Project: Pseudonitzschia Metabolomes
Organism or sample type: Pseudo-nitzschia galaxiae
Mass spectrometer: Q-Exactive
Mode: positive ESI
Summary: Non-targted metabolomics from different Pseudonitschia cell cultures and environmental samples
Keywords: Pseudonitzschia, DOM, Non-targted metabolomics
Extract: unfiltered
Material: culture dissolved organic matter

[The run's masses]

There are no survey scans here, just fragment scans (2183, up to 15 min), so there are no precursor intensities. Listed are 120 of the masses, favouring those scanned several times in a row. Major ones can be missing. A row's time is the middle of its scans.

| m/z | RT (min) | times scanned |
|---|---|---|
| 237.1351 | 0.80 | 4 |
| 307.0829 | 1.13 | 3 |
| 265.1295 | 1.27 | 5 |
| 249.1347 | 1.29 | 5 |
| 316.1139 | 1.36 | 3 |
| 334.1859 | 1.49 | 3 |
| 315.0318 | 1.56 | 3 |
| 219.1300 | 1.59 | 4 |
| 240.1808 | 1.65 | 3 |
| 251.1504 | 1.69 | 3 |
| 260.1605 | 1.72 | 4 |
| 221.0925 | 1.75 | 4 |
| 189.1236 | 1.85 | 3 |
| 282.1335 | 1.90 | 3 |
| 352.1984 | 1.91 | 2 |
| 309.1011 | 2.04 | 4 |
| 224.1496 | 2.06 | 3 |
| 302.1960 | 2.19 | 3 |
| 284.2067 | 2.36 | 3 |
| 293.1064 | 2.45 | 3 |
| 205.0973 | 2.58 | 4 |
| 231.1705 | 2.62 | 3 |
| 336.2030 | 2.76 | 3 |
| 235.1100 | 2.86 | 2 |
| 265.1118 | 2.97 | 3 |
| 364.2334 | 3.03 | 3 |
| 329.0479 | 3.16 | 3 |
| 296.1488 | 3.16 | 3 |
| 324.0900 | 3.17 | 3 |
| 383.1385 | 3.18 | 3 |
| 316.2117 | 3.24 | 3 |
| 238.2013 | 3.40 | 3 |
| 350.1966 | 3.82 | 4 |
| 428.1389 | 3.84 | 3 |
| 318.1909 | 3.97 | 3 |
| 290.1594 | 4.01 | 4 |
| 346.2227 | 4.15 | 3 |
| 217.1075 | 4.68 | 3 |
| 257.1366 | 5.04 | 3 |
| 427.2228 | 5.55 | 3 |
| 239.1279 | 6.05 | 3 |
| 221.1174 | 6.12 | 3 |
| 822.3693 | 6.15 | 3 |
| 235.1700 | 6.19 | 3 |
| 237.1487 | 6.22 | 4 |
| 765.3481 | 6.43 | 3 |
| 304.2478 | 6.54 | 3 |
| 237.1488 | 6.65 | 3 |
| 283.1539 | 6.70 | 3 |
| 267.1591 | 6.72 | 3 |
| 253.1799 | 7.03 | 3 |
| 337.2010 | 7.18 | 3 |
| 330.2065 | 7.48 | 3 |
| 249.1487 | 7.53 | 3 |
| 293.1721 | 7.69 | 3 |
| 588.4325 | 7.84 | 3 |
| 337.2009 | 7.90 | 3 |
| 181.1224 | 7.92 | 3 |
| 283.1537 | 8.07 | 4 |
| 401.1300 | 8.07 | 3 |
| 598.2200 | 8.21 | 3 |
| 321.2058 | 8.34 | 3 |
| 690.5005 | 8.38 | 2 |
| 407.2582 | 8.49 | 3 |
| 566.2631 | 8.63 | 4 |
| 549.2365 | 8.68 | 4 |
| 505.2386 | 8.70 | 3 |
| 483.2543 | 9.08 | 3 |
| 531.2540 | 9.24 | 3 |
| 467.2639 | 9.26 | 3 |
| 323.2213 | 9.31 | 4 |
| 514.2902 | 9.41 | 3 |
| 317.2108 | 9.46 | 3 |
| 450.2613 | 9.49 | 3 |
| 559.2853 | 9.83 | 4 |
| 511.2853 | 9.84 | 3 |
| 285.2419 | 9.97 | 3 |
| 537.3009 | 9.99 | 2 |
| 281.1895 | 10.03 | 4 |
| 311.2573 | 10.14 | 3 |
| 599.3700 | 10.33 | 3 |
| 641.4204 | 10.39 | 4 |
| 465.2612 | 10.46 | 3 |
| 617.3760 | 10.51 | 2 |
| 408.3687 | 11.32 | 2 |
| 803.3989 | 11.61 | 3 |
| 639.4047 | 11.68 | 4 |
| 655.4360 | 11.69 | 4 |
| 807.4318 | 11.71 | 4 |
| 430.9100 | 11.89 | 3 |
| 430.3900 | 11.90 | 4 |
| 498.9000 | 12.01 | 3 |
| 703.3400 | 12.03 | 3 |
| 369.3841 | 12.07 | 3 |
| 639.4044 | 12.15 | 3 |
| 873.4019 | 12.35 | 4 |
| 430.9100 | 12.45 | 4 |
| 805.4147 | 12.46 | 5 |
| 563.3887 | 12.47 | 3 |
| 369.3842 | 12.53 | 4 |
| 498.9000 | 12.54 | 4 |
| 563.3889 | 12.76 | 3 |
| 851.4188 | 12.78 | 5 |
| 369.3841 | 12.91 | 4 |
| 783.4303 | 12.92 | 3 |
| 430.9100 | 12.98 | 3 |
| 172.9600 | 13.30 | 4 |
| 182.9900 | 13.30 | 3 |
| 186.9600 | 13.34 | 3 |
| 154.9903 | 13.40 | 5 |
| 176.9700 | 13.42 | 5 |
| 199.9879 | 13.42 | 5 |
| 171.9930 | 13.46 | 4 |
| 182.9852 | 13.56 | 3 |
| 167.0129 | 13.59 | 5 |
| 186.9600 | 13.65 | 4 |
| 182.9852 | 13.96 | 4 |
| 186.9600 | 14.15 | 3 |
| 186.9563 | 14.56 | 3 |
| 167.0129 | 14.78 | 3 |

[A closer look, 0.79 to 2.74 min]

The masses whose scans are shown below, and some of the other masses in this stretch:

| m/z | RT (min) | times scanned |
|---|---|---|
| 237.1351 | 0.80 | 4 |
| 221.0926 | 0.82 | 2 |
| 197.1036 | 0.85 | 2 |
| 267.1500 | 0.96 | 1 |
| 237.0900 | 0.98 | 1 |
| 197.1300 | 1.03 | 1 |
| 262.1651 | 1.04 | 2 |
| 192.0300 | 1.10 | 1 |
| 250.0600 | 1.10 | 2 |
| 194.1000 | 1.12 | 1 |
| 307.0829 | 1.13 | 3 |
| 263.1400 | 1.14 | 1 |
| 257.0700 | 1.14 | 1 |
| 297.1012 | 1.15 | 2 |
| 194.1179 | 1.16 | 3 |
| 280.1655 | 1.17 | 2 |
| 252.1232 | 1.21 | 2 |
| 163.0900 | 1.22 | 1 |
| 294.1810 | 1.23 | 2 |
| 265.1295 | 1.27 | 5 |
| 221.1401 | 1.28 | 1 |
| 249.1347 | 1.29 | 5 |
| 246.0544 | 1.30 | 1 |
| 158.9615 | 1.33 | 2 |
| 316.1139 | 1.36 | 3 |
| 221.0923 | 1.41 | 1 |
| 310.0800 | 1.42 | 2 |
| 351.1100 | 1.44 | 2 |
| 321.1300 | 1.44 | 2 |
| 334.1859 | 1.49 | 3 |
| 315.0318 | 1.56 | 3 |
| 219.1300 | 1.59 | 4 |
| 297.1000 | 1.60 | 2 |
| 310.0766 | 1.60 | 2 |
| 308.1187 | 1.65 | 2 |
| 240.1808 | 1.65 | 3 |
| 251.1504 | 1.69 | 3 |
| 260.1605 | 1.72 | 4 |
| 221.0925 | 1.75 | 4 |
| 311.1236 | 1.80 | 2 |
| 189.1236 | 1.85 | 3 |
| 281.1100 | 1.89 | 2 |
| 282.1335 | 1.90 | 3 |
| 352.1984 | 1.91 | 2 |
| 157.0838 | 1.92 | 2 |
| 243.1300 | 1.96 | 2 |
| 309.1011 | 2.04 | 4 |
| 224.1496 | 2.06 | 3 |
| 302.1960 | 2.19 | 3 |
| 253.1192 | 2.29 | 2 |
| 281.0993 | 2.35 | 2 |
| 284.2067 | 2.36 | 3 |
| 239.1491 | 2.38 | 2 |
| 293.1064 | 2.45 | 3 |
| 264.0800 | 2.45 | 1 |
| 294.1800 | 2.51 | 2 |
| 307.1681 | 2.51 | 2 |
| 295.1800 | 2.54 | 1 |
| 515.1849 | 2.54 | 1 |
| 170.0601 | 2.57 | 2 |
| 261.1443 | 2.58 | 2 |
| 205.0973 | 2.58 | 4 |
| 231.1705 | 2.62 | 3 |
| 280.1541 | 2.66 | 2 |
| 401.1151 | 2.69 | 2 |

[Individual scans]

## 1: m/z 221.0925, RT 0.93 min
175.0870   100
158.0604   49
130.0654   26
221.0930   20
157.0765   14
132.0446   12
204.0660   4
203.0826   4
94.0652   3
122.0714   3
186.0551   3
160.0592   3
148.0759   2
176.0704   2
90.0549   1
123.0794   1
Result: [M+H]+ of C11H12N2O3; best candidate, uncertain: Oxindolylalanine, NC(CC1C(=O)Nc2ccccc21)C(=O)O. Class: Indoles and derivatives.
Ranked candidates for C11H12N2O3 [M+H]+:
Oxindolylalanine, NC(CC1C(=O)Nc2ccccc21)C(=O)O (0.64)
O=C(O)C1CC2c3ccccc3NOC2N1 (0.04)
2-(3-amino-2-oxo-3,4-dihydro-1H-quinolin-4-yl)acetic acid, NC1C(=O)Nc2ccccc2C1CC(=O)O (0.04)
O=C(O)C1CC2(O)c3ccccc3NC2N1 (0.03)
none of these (0.25)
Peaks:
130.0654 C9H8N+ loss of C2H5NO3
132.0446 C8H6NO+ loss of C3H7NO2
157.0765 C10H9N2+ loss of CH2O2 + H2O
158.0604 C10H8NO+ loss of CH5NO2
175.0870 C10H11N2O+ loss of CH2O2
204.0660 C11H10NO3+ loss of NH3
221.0930 C11H13N2O3+ precursor

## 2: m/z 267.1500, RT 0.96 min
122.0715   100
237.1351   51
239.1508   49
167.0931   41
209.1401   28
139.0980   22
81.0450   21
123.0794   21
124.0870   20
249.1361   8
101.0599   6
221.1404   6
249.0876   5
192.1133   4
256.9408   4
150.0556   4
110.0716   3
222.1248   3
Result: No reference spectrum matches. No confident formula. Fragments with one fitting formula: 81.0450 C4H5N2+.

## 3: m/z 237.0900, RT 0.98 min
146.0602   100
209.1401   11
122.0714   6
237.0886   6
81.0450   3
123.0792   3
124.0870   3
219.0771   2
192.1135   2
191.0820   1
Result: Ion formula probably C11H13N2O4+.
Ranked candidates for C11H12N2O4 [M+H]+:
Formylkynurenine, NC(CC(=O)c1ccccc1NC=O)C(=O)O (0.14)
3-(3-hydroxy-2-oxo-2,3-dihydro-1H-indol-3-yl)-alanine, NC(CC1(O)C(=O)Nc2ccccc21)C(=O)O (0.05)
4-(2-aminophenyl)-2-formamido-4-oxobutanoic acid, Nc1ccccc1C(=O)CC(NC=O)C(=O)O (0.03)
none of these (0.78)
Peaks:
146.0602 C9H8NO+ loss of C2H5NO3
237.0886 C11H13N2O4+ precursor

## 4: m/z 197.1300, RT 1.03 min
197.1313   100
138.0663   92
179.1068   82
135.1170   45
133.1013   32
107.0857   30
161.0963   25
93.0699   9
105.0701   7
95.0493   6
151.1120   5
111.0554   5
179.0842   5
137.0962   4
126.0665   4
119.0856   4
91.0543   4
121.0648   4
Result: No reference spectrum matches. No confident formula. Fragments with one fitting formula: 151.1120 C10H15O+, 135.1170 C10H15+, 133.1013 C10H13+, 111.0554 C5H7N2O+, 107.0857 C8H11+, 105.0701 C8H9+, 95.0493 C6H7O+, 93.0699 C7H9+.

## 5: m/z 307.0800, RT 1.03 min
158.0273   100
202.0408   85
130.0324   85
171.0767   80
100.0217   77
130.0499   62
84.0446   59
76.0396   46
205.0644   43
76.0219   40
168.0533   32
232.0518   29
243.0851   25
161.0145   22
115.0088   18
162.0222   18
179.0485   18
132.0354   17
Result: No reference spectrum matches. No confident formula. Fragments with one fitting formula: 171.0767 C7H11N2O3+, 130.0499 C5H8NO3+, 84.0446 C4H6NO+, 76.0396 C2H6NO2+.

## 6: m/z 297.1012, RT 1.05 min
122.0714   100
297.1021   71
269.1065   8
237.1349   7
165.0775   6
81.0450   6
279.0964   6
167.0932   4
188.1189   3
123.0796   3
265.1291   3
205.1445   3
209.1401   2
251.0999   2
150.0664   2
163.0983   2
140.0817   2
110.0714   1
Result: Ion formula probably C12H17N4O3S+.
Peaks:
81.0450 C4H5N2+
122.0714 C6H8N3+
165.0775 C7H9N4O+
237.1349 C11H17N4O2+ loss of COS
269.1065 C11H17N4O2S+ loss of CO
297.1021 C12H17N4O3S+ precursor

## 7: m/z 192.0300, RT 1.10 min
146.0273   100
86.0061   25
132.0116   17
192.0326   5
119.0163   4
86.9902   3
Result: C6H10NO4S+; most likely C6H9NO4S as [M+H]+. No structure assigned. Class: Carboxylic acids and derivatives.
Peaks:
86.0061 C3H4NS+
132.0116 C4H6NO2S+ loss of C2H4O2
146.0273 C5H8NO2S+ loss of CH2O2
192.0326 C6H10NO4S+ precursor

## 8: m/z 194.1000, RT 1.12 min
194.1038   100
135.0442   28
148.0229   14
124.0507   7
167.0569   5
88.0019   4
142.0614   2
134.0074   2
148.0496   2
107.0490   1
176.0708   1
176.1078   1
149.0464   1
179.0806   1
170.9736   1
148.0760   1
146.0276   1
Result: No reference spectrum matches. No confident formula.

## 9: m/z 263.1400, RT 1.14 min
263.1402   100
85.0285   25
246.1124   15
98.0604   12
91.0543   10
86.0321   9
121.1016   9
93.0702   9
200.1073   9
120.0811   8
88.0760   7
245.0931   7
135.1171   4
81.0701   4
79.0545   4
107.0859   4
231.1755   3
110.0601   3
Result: Ion formula probably C14H19N2O3+. A better scan would help confirm this.
Peaks:
79.0545 C6H7+
81.0701 C6H9+
85.0285 C4H5O2+
88.0760 C4H10NO+
91.0543 C7H7+
93.0702 C7H9+
98.0604 C5H8NO+
107.0859 C8H11+
110.0601 C6H8NO+
120.0811 C8H10N+
121.1016 C9H13+
135.1171 C10H15+
200.1073 C13H14NO+ loss of CH5NO2
246.1124 C14H16NO3+ loss of NH3
263.1402 C14H19N2O3+ precursor

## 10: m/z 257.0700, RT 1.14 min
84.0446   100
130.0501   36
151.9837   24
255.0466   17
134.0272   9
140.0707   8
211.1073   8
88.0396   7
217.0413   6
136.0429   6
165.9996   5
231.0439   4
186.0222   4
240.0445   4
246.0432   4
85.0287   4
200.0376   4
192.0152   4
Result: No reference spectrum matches. Formula candidates: C9H13N4O3S+, score 0.47. Fragments with one fitting formula: 140.0707 C7H10NO2+, 130.0501 C5H8NO3+, 88.0396 C3H6NO2+, 84.0446 C4H6NO+.

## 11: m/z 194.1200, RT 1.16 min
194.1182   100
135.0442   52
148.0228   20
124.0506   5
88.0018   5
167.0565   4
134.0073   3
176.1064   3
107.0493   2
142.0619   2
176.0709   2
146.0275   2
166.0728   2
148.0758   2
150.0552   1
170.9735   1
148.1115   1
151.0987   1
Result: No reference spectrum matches. No confident formula.

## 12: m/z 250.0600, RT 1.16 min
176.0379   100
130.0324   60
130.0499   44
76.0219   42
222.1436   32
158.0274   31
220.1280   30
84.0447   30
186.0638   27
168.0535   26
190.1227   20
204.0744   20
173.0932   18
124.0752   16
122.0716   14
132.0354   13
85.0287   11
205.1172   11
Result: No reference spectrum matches. No confident formula. Fragments with one fitting formula: 130.0499 C5H8NO3+, 122.0716 C6H8N3+, 85.0287 C4H5O2+, 84.0447 C4H6NO+.

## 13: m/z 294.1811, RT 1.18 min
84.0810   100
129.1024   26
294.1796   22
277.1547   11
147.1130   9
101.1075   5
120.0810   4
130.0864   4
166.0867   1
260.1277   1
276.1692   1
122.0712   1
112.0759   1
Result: [M+H]+ of C15H23N3O3; a weak lead is Lysylphenylalanine, NCCCCC(N)C(=O)NC(Cc1ccccc1)C(=O)O or something close to it.
Peaks:
84.0810 C5H10N+
101.1075 C5H13N2+
120.0810 C8H10N+
129.1024 C6H13N2O+
147.1130 C6H15N2O2+
277.1547 C15H21N2O3+ loss of NH3
294.1796 C15H24N3O3+ precursor

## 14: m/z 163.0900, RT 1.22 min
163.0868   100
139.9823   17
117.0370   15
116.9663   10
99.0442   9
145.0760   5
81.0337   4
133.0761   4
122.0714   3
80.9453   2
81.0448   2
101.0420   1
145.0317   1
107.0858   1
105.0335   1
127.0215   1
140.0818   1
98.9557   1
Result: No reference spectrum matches. No confident formula.

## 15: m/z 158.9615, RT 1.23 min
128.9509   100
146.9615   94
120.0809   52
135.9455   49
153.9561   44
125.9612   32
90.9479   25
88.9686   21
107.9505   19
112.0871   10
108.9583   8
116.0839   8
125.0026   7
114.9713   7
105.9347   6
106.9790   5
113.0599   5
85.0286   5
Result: Likely salt cluster ion.

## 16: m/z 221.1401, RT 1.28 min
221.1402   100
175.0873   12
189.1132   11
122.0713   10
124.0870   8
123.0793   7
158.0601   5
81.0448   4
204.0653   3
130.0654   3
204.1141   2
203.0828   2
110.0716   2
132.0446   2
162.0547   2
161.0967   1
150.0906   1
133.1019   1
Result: Ion formula probably C11H17N4O+. This spectrum alone may not be enough to confirm it.
Peaks:
81.0448 C4H5N2+
110.0716 C5H8N3+
122.0713 C6H8N3+ loss of C5H9NO
123.0793 C6H9N3+•
124.0870 C6H10N3+ loss of C5H7NO
130.0654 C9H8N+ loss of C2H9N3O
132.0446 C8H6NO+ loss of C3H11N3
150.0906 C9H12NO+ loss of C2H5N3
175.0873 C10H11N2O+ loss of CH6N2
189.1132 C10H13N4+ loss of CH4O
204.1141 C11H14N3O+ loss of NH3
221.1402 C11H17N4O+ precursor

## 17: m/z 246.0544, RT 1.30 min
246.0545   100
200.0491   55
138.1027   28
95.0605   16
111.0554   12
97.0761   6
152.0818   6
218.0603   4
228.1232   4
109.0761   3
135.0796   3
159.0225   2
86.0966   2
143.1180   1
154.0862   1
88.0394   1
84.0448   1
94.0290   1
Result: Ion formula probably C8H12N3O4S+. A better scan would help confirm this.
Peaks:
95.0605 C5H7N2+
97.0761 C5H9N2+
109.0761 C6H9N2+
111.0554 C5H7N2O+
138.1027 C7H12N3+
152.0818 C7H10N3O+ loss of CH2O3S
159.0225 C5H7N2O2S+ loss of C3H5NO2
200.0491 C7H10N3O2S+ loss of CH2O2
218.0603 C7H12N3O3S+ loss of CO
246.0545 C8H12N3O4S+ precursor

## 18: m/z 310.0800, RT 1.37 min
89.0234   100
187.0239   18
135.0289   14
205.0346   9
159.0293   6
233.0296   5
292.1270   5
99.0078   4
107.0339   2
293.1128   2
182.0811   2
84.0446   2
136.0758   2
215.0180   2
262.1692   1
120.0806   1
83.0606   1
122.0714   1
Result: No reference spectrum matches. Formula candidates: C9H17N3O7P+, score 0.09. Fragments with one fitting formula: 159.0293 C6H7O5+, 89.0234 C3H5O3+.

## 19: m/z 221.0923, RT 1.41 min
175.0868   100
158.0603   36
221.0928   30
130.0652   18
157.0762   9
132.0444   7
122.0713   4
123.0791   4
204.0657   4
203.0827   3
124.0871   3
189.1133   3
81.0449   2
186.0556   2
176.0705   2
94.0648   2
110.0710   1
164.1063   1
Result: [M+H]+ of C11H12N2O3; best candidate, uncertain: Oxindolylalanine, NC(CC1C(=O)Nc2ccccc21)C(=O)O. Class: Indoles and derivatives.
Ranked candidates for C11H12N2O3 [M+H]+:
Oxindolylalanine, NC(CC1C(=O)Nc2ccccc21)C(=O)O (0.64)
O=C(O)C1CC2c3ccccc3NOC2N1 (0.04)
2-(3-amino-2-oxo-3,4-dihydro-1H-quinolin-4-yl)acetic acid, NC1C(=O)Nc2ccccc2C1CC(=O)O (0.04)
O=C(O)C1CC2(O)c3ccccc3NC2N1 (0.03)
none of these (0.25)
Peaks:
130.0652 C9H8N+ loss of C2H5NO3
132.0444 C8H6NO+ loss of C3H7NO2
157.0762 C10H9N2+ loss of CH2O2 + H2O
158.0603 C10H8NO+ loss of CH5NO2
175.0868 C10H11N2O+ loss of CH2O2
221.0928 C11H13N2O3+ precursor

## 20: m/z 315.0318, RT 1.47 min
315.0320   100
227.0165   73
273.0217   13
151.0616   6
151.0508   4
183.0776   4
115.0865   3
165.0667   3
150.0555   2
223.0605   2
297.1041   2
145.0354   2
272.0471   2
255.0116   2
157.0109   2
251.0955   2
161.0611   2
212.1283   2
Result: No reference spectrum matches. No confident formula. Neutral losses: C2H2O to 273.0217.

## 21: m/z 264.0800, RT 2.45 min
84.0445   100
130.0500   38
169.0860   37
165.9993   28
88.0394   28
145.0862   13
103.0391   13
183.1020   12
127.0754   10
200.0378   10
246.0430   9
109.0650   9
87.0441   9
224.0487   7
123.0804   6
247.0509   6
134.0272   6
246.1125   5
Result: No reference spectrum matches. No confident formula. Fragments with one fitting formula: 123.0804 C8H11O+, 109.0650 C7H9O+, 84.0445 C4H6NO+.

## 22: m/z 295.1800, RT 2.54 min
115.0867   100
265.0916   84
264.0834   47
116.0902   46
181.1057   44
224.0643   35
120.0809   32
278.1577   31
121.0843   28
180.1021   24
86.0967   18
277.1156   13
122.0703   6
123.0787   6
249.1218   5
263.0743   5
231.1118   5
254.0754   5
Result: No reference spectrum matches. No confident formula. Fragments with one fitting formula: 120.0809 C8H10N+, 115.0867 C5H11N2O+, 86.0967 C5H12N+.

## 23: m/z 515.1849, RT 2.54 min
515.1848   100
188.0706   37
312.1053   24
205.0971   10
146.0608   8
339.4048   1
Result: C20H32N2NaO12+; most likely C20H32N2O12 as [M+Na]+. No structure assigned. This ion alone may not settle the call.
Peaks:
146.0608 C9H8NO+
188.0706 C11H10NO2+
205.0971 C11H13N2O2+
312.1053 C12H19NNaO7+
515.1848 C20H32N2NaO12+ precursor

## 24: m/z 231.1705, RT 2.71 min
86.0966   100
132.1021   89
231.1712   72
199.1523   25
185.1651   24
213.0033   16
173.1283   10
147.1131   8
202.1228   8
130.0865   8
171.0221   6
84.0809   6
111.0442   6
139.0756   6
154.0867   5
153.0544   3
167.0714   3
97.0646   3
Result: [M+H]+ of C11H22N2O3; a weak lead is H-Ile-Val-OH, CCC(C)C(N)C(=O)NC(C(=O)O)C(C)C or something close to it. Class: Carboxylic acids and derivatives.
Peaks:
84.0809 C5H10N+
86.0966 C5H12N+
111.0442 C6H7O2+
130.0865 C6H12NO2+
132.1021 C6H14NO2+ loss of C5H9NO
139.0756 C8H11O2+
147.1131 C6H15N2O2+ loss of C5H8O
154.0867 C8H12NO2+
173.1283 C8H17N2O2+ loss of C3H6O
185.1651 C10H21N2O+ loss of CH2O2
231.1712 C11H23N2O3+ precursor

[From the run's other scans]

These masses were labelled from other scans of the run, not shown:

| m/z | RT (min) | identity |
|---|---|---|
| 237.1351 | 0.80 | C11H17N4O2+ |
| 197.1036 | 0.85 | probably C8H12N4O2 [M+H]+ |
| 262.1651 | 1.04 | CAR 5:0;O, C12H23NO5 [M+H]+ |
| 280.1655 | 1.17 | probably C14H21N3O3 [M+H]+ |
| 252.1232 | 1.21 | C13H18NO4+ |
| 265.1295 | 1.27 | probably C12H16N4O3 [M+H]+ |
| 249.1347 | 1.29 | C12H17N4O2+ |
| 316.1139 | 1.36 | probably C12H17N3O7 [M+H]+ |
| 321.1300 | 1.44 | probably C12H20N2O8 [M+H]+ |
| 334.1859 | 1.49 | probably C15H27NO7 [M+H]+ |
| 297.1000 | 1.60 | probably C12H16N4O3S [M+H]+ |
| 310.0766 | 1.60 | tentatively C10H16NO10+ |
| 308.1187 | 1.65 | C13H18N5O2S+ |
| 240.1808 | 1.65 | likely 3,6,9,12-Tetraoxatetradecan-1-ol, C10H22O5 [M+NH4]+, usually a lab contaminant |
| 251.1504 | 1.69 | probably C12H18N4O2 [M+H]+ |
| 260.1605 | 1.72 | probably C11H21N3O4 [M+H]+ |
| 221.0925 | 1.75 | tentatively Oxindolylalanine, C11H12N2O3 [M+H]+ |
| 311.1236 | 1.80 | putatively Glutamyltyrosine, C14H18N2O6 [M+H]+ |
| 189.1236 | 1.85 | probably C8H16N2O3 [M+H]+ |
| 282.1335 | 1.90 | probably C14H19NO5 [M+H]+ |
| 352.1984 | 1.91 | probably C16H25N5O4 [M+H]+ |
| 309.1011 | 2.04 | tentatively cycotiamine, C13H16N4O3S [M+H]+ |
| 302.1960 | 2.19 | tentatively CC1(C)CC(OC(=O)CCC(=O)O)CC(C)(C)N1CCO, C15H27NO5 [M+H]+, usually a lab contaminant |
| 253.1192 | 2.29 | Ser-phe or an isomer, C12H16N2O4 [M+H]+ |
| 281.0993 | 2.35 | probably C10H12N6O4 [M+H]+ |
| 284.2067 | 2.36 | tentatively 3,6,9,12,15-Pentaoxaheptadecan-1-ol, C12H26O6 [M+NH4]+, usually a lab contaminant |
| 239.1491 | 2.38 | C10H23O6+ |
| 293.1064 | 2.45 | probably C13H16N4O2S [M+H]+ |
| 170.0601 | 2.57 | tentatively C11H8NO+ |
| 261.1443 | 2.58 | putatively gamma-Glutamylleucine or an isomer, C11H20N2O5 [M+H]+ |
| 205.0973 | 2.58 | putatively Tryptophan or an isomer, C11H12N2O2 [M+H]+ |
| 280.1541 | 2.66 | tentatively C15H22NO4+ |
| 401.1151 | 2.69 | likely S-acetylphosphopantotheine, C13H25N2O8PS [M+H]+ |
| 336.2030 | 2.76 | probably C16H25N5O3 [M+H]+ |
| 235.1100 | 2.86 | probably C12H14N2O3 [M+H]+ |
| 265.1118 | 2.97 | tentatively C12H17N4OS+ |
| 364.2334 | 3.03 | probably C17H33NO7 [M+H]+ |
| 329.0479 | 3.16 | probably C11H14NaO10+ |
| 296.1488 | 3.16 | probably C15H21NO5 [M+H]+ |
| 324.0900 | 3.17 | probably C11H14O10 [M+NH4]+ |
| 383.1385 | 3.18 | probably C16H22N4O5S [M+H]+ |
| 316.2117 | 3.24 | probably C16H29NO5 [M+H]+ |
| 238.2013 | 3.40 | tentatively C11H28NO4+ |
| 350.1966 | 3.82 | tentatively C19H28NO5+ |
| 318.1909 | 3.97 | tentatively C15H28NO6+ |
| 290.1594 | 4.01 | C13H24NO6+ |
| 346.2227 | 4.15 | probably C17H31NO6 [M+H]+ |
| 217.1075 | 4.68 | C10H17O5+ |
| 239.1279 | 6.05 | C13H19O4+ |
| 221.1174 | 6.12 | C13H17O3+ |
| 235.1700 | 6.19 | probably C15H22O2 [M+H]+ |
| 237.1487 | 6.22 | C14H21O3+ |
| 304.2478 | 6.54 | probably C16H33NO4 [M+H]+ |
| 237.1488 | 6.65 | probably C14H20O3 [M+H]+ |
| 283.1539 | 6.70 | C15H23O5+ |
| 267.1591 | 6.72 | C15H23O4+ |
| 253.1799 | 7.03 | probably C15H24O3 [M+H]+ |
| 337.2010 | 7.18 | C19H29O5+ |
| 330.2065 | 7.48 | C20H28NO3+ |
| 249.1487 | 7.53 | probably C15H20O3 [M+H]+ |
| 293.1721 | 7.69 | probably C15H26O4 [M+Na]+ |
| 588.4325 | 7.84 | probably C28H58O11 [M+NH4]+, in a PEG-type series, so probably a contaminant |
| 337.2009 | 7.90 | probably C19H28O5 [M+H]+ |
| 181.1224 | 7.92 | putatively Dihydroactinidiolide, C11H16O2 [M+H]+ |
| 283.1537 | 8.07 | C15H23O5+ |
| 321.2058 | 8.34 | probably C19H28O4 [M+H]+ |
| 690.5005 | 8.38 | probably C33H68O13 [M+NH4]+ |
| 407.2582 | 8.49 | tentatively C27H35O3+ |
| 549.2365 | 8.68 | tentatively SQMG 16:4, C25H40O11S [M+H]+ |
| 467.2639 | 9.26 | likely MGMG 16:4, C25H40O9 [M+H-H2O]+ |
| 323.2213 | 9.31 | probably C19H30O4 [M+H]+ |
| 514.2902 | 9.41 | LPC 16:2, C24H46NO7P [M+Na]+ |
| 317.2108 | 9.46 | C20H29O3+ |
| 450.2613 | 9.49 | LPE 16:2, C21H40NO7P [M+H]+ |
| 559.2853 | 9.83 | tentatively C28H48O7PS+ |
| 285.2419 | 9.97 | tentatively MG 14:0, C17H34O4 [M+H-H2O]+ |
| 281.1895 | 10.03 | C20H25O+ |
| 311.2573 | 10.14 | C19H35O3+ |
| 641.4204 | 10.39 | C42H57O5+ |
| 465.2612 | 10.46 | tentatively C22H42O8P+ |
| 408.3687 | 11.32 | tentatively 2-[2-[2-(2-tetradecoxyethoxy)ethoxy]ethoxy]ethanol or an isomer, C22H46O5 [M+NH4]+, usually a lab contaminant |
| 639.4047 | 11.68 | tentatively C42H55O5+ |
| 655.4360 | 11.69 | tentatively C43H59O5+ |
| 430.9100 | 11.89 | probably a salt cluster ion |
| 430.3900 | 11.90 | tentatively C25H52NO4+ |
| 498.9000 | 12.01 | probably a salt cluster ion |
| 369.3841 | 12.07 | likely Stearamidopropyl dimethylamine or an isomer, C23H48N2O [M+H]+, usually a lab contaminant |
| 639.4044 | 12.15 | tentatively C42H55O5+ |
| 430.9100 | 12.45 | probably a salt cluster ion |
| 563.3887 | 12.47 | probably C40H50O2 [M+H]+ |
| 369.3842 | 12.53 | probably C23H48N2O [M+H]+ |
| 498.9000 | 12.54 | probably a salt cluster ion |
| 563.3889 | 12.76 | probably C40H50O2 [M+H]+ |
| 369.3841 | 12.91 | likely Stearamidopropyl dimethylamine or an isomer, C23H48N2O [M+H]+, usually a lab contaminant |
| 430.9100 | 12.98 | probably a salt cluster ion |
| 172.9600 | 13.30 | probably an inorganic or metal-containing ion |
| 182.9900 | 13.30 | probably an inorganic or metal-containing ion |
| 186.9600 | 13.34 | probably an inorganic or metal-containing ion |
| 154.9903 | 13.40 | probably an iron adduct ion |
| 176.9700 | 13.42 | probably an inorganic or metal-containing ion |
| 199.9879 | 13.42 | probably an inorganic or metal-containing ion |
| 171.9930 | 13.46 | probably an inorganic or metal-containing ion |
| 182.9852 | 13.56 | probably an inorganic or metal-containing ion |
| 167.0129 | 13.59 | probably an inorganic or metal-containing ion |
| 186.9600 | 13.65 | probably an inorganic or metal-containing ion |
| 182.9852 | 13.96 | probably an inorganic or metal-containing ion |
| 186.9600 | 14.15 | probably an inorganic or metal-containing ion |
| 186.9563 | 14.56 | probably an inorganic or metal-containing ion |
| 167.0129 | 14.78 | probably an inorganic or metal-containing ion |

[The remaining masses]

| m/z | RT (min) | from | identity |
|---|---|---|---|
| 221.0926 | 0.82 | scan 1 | tentatively Oxindolylalanine, C11H12N2O3 [M+H]+ |
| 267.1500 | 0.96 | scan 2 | unknown |
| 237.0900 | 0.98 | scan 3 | tentatively C11H13N2O4+ |
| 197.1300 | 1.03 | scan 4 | unknown |
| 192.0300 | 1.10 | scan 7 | probably C6H9NO4S [M+H]+ |
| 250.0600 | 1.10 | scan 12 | unknown |
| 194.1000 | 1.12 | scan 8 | unknown |
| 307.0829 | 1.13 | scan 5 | unknown |
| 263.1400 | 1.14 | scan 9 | tentatively C14H19N2O3+ |
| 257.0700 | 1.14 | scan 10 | unknown |
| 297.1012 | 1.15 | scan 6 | tentatively C12H17N4O3S+ |
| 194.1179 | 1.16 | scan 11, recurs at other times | unknown (perhaps background, or a peak's tail) |
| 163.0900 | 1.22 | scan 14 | unknown |
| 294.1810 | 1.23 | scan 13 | tentatively Lysylphenylalanine or an isomer, C15H23N3O3 [M+H]+ |
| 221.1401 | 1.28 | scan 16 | tentatively C11H17N4O+ |
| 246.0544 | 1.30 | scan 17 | tentatively C8H12N3O4S+ |
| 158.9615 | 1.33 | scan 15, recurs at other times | probably a salt cluster ion (perhaps background, or a peak's tail) |
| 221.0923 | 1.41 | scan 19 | tentatively Oxindolylalanine, C11H12N2O3 [M+H]+ |
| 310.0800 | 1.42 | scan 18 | unknown |
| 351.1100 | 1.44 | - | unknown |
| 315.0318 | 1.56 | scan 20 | unknown |
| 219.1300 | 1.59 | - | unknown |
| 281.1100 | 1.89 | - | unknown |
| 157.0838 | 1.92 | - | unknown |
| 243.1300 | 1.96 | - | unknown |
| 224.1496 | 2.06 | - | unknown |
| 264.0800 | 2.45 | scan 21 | unknown |
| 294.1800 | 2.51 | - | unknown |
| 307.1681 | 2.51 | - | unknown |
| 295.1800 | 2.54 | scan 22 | unknown |
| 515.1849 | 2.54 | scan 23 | probably C20H32N2O12 [M+Na]+ |
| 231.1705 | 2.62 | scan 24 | tentatively H-Ile-Val-OH or an isomer, C11H22N2O3 [M+H]+ |
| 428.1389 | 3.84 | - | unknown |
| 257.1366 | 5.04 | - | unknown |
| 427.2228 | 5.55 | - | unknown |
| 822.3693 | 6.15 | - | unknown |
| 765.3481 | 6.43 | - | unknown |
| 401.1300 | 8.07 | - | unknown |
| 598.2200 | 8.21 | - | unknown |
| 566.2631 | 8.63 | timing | probably [M+NH4]+ of the molecule that gives 549.2365 (tentatively SQMG 16:4) |
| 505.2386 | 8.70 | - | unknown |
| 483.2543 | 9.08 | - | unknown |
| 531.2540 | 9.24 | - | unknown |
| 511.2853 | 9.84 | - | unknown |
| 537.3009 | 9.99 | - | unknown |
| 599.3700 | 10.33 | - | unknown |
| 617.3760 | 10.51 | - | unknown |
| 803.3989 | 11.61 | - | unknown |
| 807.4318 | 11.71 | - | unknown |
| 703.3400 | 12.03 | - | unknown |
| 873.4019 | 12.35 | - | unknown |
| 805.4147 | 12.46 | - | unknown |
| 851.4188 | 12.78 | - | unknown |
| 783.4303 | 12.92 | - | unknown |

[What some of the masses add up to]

- At 8.68 min, 2 masses probably come from one molecule, tentatively SQMG 16:4 (C25H40O11S): 549.2365 [M+H]+ and 566.2631 [M+NH4]+.